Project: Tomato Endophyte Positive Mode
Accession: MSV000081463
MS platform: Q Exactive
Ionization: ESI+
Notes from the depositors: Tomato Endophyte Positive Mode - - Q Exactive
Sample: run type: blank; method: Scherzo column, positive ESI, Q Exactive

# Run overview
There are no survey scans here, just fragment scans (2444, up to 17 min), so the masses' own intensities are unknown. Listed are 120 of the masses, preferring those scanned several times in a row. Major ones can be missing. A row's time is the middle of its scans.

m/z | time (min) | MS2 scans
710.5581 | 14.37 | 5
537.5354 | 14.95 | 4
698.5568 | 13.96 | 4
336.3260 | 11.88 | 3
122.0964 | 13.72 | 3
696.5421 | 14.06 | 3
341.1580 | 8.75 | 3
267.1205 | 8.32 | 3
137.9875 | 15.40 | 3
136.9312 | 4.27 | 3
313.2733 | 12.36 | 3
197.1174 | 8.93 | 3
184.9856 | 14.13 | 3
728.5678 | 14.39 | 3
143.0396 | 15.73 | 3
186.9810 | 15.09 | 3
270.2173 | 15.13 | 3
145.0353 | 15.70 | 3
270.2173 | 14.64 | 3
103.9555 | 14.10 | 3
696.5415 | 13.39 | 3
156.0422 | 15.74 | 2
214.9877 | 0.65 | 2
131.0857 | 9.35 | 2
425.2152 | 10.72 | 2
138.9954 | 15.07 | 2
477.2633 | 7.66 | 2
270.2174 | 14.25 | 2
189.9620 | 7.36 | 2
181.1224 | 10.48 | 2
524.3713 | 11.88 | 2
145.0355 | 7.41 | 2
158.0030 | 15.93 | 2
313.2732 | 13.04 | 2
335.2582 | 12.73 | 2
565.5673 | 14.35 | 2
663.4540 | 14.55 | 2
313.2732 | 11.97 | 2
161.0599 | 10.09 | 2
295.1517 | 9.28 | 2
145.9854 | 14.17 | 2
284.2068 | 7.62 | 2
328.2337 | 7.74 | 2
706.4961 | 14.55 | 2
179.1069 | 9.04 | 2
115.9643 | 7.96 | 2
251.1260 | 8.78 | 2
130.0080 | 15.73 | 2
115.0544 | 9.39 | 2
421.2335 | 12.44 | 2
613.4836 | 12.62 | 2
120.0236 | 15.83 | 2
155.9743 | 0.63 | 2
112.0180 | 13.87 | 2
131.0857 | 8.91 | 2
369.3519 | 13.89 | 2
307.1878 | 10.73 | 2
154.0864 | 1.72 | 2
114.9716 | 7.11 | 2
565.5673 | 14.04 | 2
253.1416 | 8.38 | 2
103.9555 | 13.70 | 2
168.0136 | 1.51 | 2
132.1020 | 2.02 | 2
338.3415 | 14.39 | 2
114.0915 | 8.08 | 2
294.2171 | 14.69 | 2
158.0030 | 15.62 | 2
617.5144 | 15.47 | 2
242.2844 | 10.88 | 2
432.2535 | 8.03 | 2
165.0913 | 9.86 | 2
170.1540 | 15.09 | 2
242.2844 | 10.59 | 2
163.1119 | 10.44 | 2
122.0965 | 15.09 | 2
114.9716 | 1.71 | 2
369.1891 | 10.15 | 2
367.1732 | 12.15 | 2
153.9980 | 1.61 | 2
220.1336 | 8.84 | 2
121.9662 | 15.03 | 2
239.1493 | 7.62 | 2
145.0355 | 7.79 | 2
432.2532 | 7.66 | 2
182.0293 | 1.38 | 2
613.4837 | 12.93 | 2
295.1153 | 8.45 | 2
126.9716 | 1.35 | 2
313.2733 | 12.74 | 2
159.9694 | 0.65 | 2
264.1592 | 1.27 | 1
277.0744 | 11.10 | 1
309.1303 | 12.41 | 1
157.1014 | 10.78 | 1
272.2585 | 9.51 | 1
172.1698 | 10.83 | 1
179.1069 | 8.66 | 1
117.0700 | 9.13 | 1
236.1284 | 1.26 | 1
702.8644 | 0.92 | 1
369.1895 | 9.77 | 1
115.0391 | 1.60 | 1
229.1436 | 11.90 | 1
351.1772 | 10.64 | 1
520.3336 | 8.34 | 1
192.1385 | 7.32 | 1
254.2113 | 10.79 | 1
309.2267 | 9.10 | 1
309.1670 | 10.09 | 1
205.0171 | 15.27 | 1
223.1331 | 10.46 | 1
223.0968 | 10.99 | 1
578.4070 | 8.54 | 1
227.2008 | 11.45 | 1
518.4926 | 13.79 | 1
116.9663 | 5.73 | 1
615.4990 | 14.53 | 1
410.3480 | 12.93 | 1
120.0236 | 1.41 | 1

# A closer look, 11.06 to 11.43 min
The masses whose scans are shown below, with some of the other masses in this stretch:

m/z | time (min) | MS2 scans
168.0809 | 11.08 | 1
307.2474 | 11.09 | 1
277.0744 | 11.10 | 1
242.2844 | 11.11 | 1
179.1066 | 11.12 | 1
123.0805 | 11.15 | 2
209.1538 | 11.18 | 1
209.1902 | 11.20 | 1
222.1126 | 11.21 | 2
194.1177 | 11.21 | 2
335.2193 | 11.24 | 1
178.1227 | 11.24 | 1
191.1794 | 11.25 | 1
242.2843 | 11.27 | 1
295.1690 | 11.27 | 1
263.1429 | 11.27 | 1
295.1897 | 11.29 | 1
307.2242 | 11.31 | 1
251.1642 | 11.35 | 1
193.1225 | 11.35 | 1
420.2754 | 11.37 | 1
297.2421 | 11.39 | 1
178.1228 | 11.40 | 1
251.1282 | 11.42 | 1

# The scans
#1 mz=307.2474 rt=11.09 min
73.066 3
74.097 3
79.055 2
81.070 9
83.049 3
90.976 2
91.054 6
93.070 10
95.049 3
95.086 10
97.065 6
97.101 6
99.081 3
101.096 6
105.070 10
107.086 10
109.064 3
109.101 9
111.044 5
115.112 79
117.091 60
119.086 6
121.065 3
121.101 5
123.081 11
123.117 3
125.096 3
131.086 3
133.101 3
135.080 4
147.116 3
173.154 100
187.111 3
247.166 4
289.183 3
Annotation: C16H35O5+; most likely C16H34O5 as [M+H]+. No structure assigned. Likely class: Organooxygen compounds.
Fragment ions:
  81.070: C6H9+
  91.054: C7H7+
  93.070: C7H9+
  95.086: C7H11+
  97.065: C6H9O+
  97.101: C7H13+
  101.096: C6H13O+
  105.070: C8H9+
  107.086: C8H11+
  109.101: C8H13+
  111.044: C6H7O2+
  115.112: C7H15O+ (loss of C9H20O4)
  117.091: C6H13O2+ (loss of C10H22O3)
  119.086: C9H11+
  121.101: C9H13+
  123.081: C8H11O+
  173.154: C10H21O2+ (loss of C6H14O3)

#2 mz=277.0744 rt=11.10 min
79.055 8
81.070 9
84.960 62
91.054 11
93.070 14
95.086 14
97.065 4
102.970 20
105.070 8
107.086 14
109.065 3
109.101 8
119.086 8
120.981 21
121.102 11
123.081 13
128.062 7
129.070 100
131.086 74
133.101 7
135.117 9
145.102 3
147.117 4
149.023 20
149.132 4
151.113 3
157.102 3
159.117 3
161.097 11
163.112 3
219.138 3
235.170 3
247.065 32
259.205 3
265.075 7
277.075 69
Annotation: Losses from the precursor: CH2O to 247.065. Fragments with one fitting formula: 135.117 C10H15+, 133.101 C10H13+, 131.086 C10H11+, 129.070 C10H9+, 123.081 C8H11O+, 121.102 C9H13+, 119.086 C9H11+, 109.101 C8H13+, 107.086 C8H11+, 105.070 C8H9+, 95.086 C7H11+, 93.070 C7H9+, 91.054 C7H7+, 81.070 C6H9+, 79.055 C6H7+.

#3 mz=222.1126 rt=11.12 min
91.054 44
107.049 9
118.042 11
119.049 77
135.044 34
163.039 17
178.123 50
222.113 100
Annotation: Composition C12H16NO3+; not identified further.
Fragment ions:
  91.054: C7H7+ (loss of C5H9NO3)
  107.049: C7H7O+ (loss of C5H9NO2)
  118.042: C8H6O+•
  119.049: C8H7O+ (loss of C4H9NO2)
  135.044: C8H7O2+ (loss of C4H9NO)
  163.039: C9H7O3+ (loss of C3H9N)
  178.123: C11H16NO+ (loss of CO2)
  222.113: precursor

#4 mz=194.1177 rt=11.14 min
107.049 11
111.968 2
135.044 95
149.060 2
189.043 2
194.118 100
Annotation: Composition C11H16NO2+; not identified further.
Fragment ions:
  107.049: C7H7O+ (loss of C4H9NO)
  135.044: C8H7O2+ (loss of C3H9N)
  194.118: precursor

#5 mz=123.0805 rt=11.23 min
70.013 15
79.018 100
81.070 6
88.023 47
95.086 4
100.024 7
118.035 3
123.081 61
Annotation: C8H11O+; most likely C8H10O as [M+H]+. No structure assigned.
Fragment ions:
  79.018: C5H3O+ (loss of C3H8)
  81.070: C6H9+ (loss of C2H2O)
  123.081: precursor

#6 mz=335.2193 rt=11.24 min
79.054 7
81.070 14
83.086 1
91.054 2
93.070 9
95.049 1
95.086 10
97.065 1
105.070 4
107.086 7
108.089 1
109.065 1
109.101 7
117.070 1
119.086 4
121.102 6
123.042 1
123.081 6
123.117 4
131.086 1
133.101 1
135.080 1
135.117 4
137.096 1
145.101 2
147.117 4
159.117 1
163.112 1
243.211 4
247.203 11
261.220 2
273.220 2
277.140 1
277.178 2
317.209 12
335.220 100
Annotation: C18H32NaO4+; most likely C18H32O4 as [M+Na]+. No structure assigned.
Fragment ions:
  79.054: C6H7+
  81.070: C6H9+
  83.086: C6H11+
  91.054: C7H7+
  93.070: C7H9+
  95.049: C6H7O+
  95.086: C7H11+
  97.065: C6H9O+
  105.070: C8H9+
  107.086: C8H11+
  109.065: C7H9O+
  109.101: C8H13+
  117.070: C9H9+
  119.086: C9H11+
  121.102: C9H13+
  123.042: C5H8NaO2+
  123.081: C8H11O+
  123.117: C9H15+
  131.086: C10H11+
  133.101: C10H13+
  135.080: C9H11O+
  135.117: C10H15+
  137.096: C9H13O+ (loss of C9H19NaO3)
  145.101: C11H13+
  147.117: C11H15+
  159.117: C12H15+
  163.112: C11H15O+
  243.211: C18H27+
  247.203: C15H28NaO+ (loss of C3H4O3)
  261.220: C16H30NaO+ (loss of C2H2O3)
  277.178: C15H26NaO3+ (loss of C3H6O)
  317.209: C18H30NaO3+ (loss of H2O)
  335.220: precursor

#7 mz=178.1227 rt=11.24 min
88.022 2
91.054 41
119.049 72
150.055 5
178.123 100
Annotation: Composition C11H16NO+; not identified further.
Possible structures for C11H16NO [M]+ (probability):
  [(E)-2-(4-hydroxyphenyl)ethenyl]-trimethylazanium, C[N+](C)(C)C=Cc1ccc(O)cc1: 12%
  trimethyl(phenacyl)azanium, C[N+](C)(C)CC(=O)c1ccccc1: 10%
  trimethyl-(4-methylbenzoyl)azanium, Cc1ccc(C(=O)[N+](C)(C)C)cc1: 6%
  (2-formylphenyl)methyl-trimethylazanium, C[N+](C)(C)Cc1ccccc1C=O: 5%
  none of these: 67%
Fragment ions:
  91.054: C7H7+ (loss of C4H9NO)
  119.049: C8H7O+ (loss of C3H9N)
  178.123: precursor

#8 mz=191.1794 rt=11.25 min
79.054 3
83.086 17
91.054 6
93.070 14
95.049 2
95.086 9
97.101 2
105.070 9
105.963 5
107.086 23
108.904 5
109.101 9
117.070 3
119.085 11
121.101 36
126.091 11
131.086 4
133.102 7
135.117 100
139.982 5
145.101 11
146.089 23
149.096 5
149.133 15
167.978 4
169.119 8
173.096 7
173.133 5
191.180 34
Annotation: Composition C14H23+; not identified further.
Fragment ions:
  83.086: C6H11+ (loss of C8H12)
  91.054: C7H7+ (loss of C7H16)
  93.070: C7H9+ (loss of C7H14)
  95.086: C7H11+ (loss of C7H12)
  105.070: C8H9+ (loss of C6H14)
  107.086: C8H11+ (loss of C6H12)
  109.101: C8H13+ (loss of C6H10)
  119.085: C9H11+ (loss of C5H12)
  121.101: C9H13+ (loss of C5H10)
  133.102: C10H13+ (loss of C4H10)
  135.117: C10H15+ (loss of C4H8)
  149.133: C11H17+ (loss of C3H6)
  191.180: precursor

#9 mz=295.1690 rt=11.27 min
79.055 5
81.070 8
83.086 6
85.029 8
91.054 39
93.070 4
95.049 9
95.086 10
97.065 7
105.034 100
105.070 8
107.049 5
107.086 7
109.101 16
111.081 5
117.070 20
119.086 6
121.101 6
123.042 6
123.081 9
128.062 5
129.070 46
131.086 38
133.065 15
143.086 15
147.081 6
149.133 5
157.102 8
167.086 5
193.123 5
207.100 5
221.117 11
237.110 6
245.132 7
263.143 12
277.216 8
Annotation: Composition C20H23O2+; not identified further.
Fragment ions:
  79.055: C6H7+
  81.070: C6H9+
  83.086: C6H11+
  85.029: C4H5O2+
  91.054: C7H7+
  93.070: C7H9+
  95.049: C6H7O+
  95.086: C7H11+
  97.065: C6H9O+ (loss of C14H14O)
  105.034: C7H5O+ (loss of C13H18O)
  105.070: C8H9+ (loss of C12H14O2)
  107.049: C7H7O+ (loss of C13H16O)
  107.086: C8H11+ (loss of C12H12O2)
  109.101: C8H13+ (loss of C12H10O2)
  111.081: C7H11O+ (loss of C13H12O)
  117.070: C9H9+ (loss of C11H14O2)
  119.086: C9H11+ (loss of C11H12O2)
  121.101: C9H13+ (loss of C11H10O2)
  123.081: C8H11O+ (loss of C12H12O)
  129.070: C10H9+ (loss of C10H14O2)
  131.086: C10H11+ (loss of C10H12O2)
  133.065: C9H9O+ (loss of C11H14O)
  143.086: C11H11+ (loss of C9H12O2)
  147.081: C10H11O+ (loss of C10H12O)
  149.133: C11H17+ (loss of C9H6O2)
  157.102: C12H13+ (loss of C8H10O2)
  167.086: C13H11+ (loss of C7H12O2)
  193.123: C12H17O2+ (loss of C8H6)
  245.132: C19H17+
  263.143: C19H19O+ (loss of CH4O)

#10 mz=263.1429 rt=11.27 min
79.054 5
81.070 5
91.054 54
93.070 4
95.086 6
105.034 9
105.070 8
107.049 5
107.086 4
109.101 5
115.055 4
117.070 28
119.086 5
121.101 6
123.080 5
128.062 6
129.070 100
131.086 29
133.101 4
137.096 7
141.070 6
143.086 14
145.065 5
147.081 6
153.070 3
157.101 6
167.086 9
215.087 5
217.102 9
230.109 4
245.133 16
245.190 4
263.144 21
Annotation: Composition C19H19O+; not identified further.
Fragment ions:
  79.054: C6H7+ (loss of C13H12O)
  81.070: C6H9+ (loss of C13H10O)
  91.054: C7H7+ (loss of C12H12O)
  95.086: C7H11+ (loss of C12H8O)
  105.034: C7H5O+ (loss of C12H14)
  105.070: C8H9+ (loss of C11H10O)
  107.049: C7H7O+ (loss of C12H12)
  107.086: C8H11+ (loss of C11H8O)
  109.101: C8H13+ (loss of C11H6O)
  117.070: C9H9+ (loss of C10H10O)
  119.086: C9H11+ (loss of C10H8O)
  121.101: C9H13+ (loss of C10H6O)
  123.080: C8H11O+ (loss of C11H8)
  129.070: C10H9+ (loss of C9H10O)
  131.086: C10H11+ (loss of C9H8O)
  137.096: C9H13O+ (loss of C10H6)
  141.070: C11H9+ (loss of C8H10O)
  143.086: C11H11+ (loss of C8H8O)
  145.065: C10H9O+ (loss of C9H10)
  147.081: C10H11O+ (loss of C9H8)
  157.101: C12H13+ (loss of C7H6O)
  167.086: C13H11+ (loss of C6H8O)
  215.087: C17H11+
  217.102: C17H13+ (loss of C2H6O)
  245.133: C19H17+ (loss of H2O)
  263.144: precursor

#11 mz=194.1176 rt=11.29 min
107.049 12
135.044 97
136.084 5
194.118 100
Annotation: Composition C11H16NO2+; not identified further.
Fragment ions:
  107.049: C7H7O+ (loss of C4H9NO)
  135.044: C8H7O2+ (loss of C3H9N)
  194.118: precursor

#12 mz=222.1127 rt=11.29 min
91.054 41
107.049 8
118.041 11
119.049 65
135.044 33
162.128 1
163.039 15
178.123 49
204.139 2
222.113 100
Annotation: Composition C12H16NO3+; not identified further.
Fragment ions:
  91.054: C7H7+ (loss of C5H9NO3)
  107.049: C7H7O+ (loss of C5H9NO2)
  118.041: C8H6O+•
  119.049: C8H7O+ (loss of C4H9NO2)
  135.044: C8H7O2+ (loss of C4H9NO)
  163.039: C9H7O3+ (loss of C3H9N)
  178.123: C11H16NO+ (loss of CO2)
  222.113: precursor

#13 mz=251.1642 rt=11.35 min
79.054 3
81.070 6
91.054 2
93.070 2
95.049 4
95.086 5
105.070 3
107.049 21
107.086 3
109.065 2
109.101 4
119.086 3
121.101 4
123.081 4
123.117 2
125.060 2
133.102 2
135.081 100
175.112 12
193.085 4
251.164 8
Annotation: C15H23O3+; most likely C15H22O3 as [M+H]+. No structure assigned.
Fragment ions:
  81.070: C6H9+ (loss of C9H14O3)
  95.049: C6H7O+ (loss of C9H16O2)
  95.086: C7H11+ (loss of C8H12O3)
  107.049: C7H7O+ (loss of C8H16O2)
  109.101: C8H13+ (loss of C7H10O3)
  123.081: C8H11O+ (loss of C7H12O2)
  135.081: C9H11O+ (loss of C6H12O2)
  175.112: C12H15O+ (loss of C3H8O2)
  251.164: precursor

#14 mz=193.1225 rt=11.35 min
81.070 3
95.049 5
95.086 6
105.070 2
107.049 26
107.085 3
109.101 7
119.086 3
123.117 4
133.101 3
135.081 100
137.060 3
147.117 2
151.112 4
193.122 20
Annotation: Composition C12H17O2+; not identified further.
Fragment ions:
  95.049: C6H7O+ (loss of C6H10O)
  95.086: C7H11+ (loss of C5H6O2)
  107.049: C7H7O+ (loss of C5H10O)
  109.101: C8H13+ (loss of C4H4O2)
  123.117: C9H15+ (loss of C3H2O2)
  135.081: C9H11O+ (loss of C3H6O)
  193.122: precursor

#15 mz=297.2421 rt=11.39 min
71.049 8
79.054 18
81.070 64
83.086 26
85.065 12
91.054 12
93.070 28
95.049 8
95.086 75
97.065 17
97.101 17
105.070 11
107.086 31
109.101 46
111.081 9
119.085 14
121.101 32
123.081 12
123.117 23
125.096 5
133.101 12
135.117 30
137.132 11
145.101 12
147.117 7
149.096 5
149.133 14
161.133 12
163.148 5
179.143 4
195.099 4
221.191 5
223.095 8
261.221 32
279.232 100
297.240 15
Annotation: Composition C18H33O3+; not identified further.
Fragment ions:
  71.049: C4H7O+
  79.054: C6H7+
  81.070: C6H9+
  83.086: C6H11+
  85.065: C5H9O+
  91.054: C7H7+
  93.070: C7H9+
  95.049: C6H7O+
  95.086: C7H11+
  97.065: C6H9O+
  97.101: C7H13+
  105.070: C8H9+
  107.086: C8H11+ (loss of C10H22O3)
  109.101: C8H13+ (loss of C10H20O3)
  111.081: C7H11O+ (loss of C11H22O2)
  119.085: C9H11+
  121.101: C9H13+ (loss of C9H20O3)
  123.081: C8H11O+ (loss of C10H22O2)
  123.117: C9H15+ (loss of C9H18O3)
  125.096: C8H13O+ (loss of C10H20O2)
  133.101: C10H13+
  135.117: C10H15+ (loss of C8H18O3)
  137.132: C10H17+ (loss of C8H16O3)
  145.101: C11H13+
  147.117: C11H15+
  149.096: C10H13O+
  149.133: C11H17+ (loss of C7H16O3)
  161.133: C12H17+
  163.148: C12H19+ (loss of C6H14O3)
  179.143: C12H19O+ (loss of C6H14O2)
  221.191: C15H25O+ (loss of C3H8O2)
  261.221: C18H29O+ (loss of 2 H2O)
  279.232: C18H31O2+ (loss of H2O)
  297.240: precursor

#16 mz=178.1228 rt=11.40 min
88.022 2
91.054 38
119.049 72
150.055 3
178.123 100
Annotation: Composition C11H16NO+; not identified further.
Possible structures for C11H16NO [M]+ (probability):
  [(E)-2-(4-hydroxyphenyl)ethenyl]-trimethylazanium, C[N+](C)(C)C=Cc1ccc(O)cc1: 12%
  trimethyl(phenacyl)azanium, C[N+](C)(C)CC(=O)c1ccccc1: 10%
  trimethyl-(4-methylbenzoyl)azanium, Cc1ccc(C(=O)[N+](C)(C)C)cc1: 6%
  (2-formylphenyl)methyl-trimethylazanium, C[N+](C)(C)Cc1ccccc1C=O: 5%
  none of these: 67%
Fragment ions:
  91.054: C7H7+ (loss of C4H9NO)
  119.049: C8H7O+ (loss of C3H9N)
  178.123: precursor

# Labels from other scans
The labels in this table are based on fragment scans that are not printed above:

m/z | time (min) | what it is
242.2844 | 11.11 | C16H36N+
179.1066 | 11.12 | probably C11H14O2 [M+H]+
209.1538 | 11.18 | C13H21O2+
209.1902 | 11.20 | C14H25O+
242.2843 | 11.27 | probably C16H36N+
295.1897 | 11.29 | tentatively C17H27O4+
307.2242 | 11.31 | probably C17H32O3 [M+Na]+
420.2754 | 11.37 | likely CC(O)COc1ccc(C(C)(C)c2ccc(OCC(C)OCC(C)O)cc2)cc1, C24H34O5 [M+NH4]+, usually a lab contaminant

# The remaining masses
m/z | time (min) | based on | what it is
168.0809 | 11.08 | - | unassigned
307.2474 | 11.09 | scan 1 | probably C16H34O5 [M+H]+
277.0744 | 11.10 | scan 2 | unassigned
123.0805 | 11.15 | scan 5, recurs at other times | probably C8H10O [M+H]+ (perhaps background, or a peak's tail)
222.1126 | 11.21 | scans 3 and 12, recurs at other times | C12H16NO3+ (perhaps background, or a peak's tail)
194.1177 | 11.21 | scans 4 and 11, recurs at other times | C11H16NO2+ (perhaps background, or a peak's tail)
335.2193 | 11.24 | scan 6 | probably C18H32O4 [M+Na]+
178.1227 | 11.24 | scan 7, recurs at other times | C11H16NO+ (perhaps background, or a peak's tail)
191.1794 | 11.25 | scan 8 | C14H23+
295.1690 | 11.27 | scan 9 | C20H23O2+
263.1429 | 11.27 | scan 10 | C19H19O+
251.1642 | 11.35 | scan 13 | probably C15H22O3 [M+H]+
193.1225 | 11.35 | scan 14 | C12H17O2+
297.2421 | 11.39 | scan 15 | C18H33O3+
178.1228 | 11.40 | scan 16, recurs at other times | C11H16NO+ (perhaps background, or a peak's tail)
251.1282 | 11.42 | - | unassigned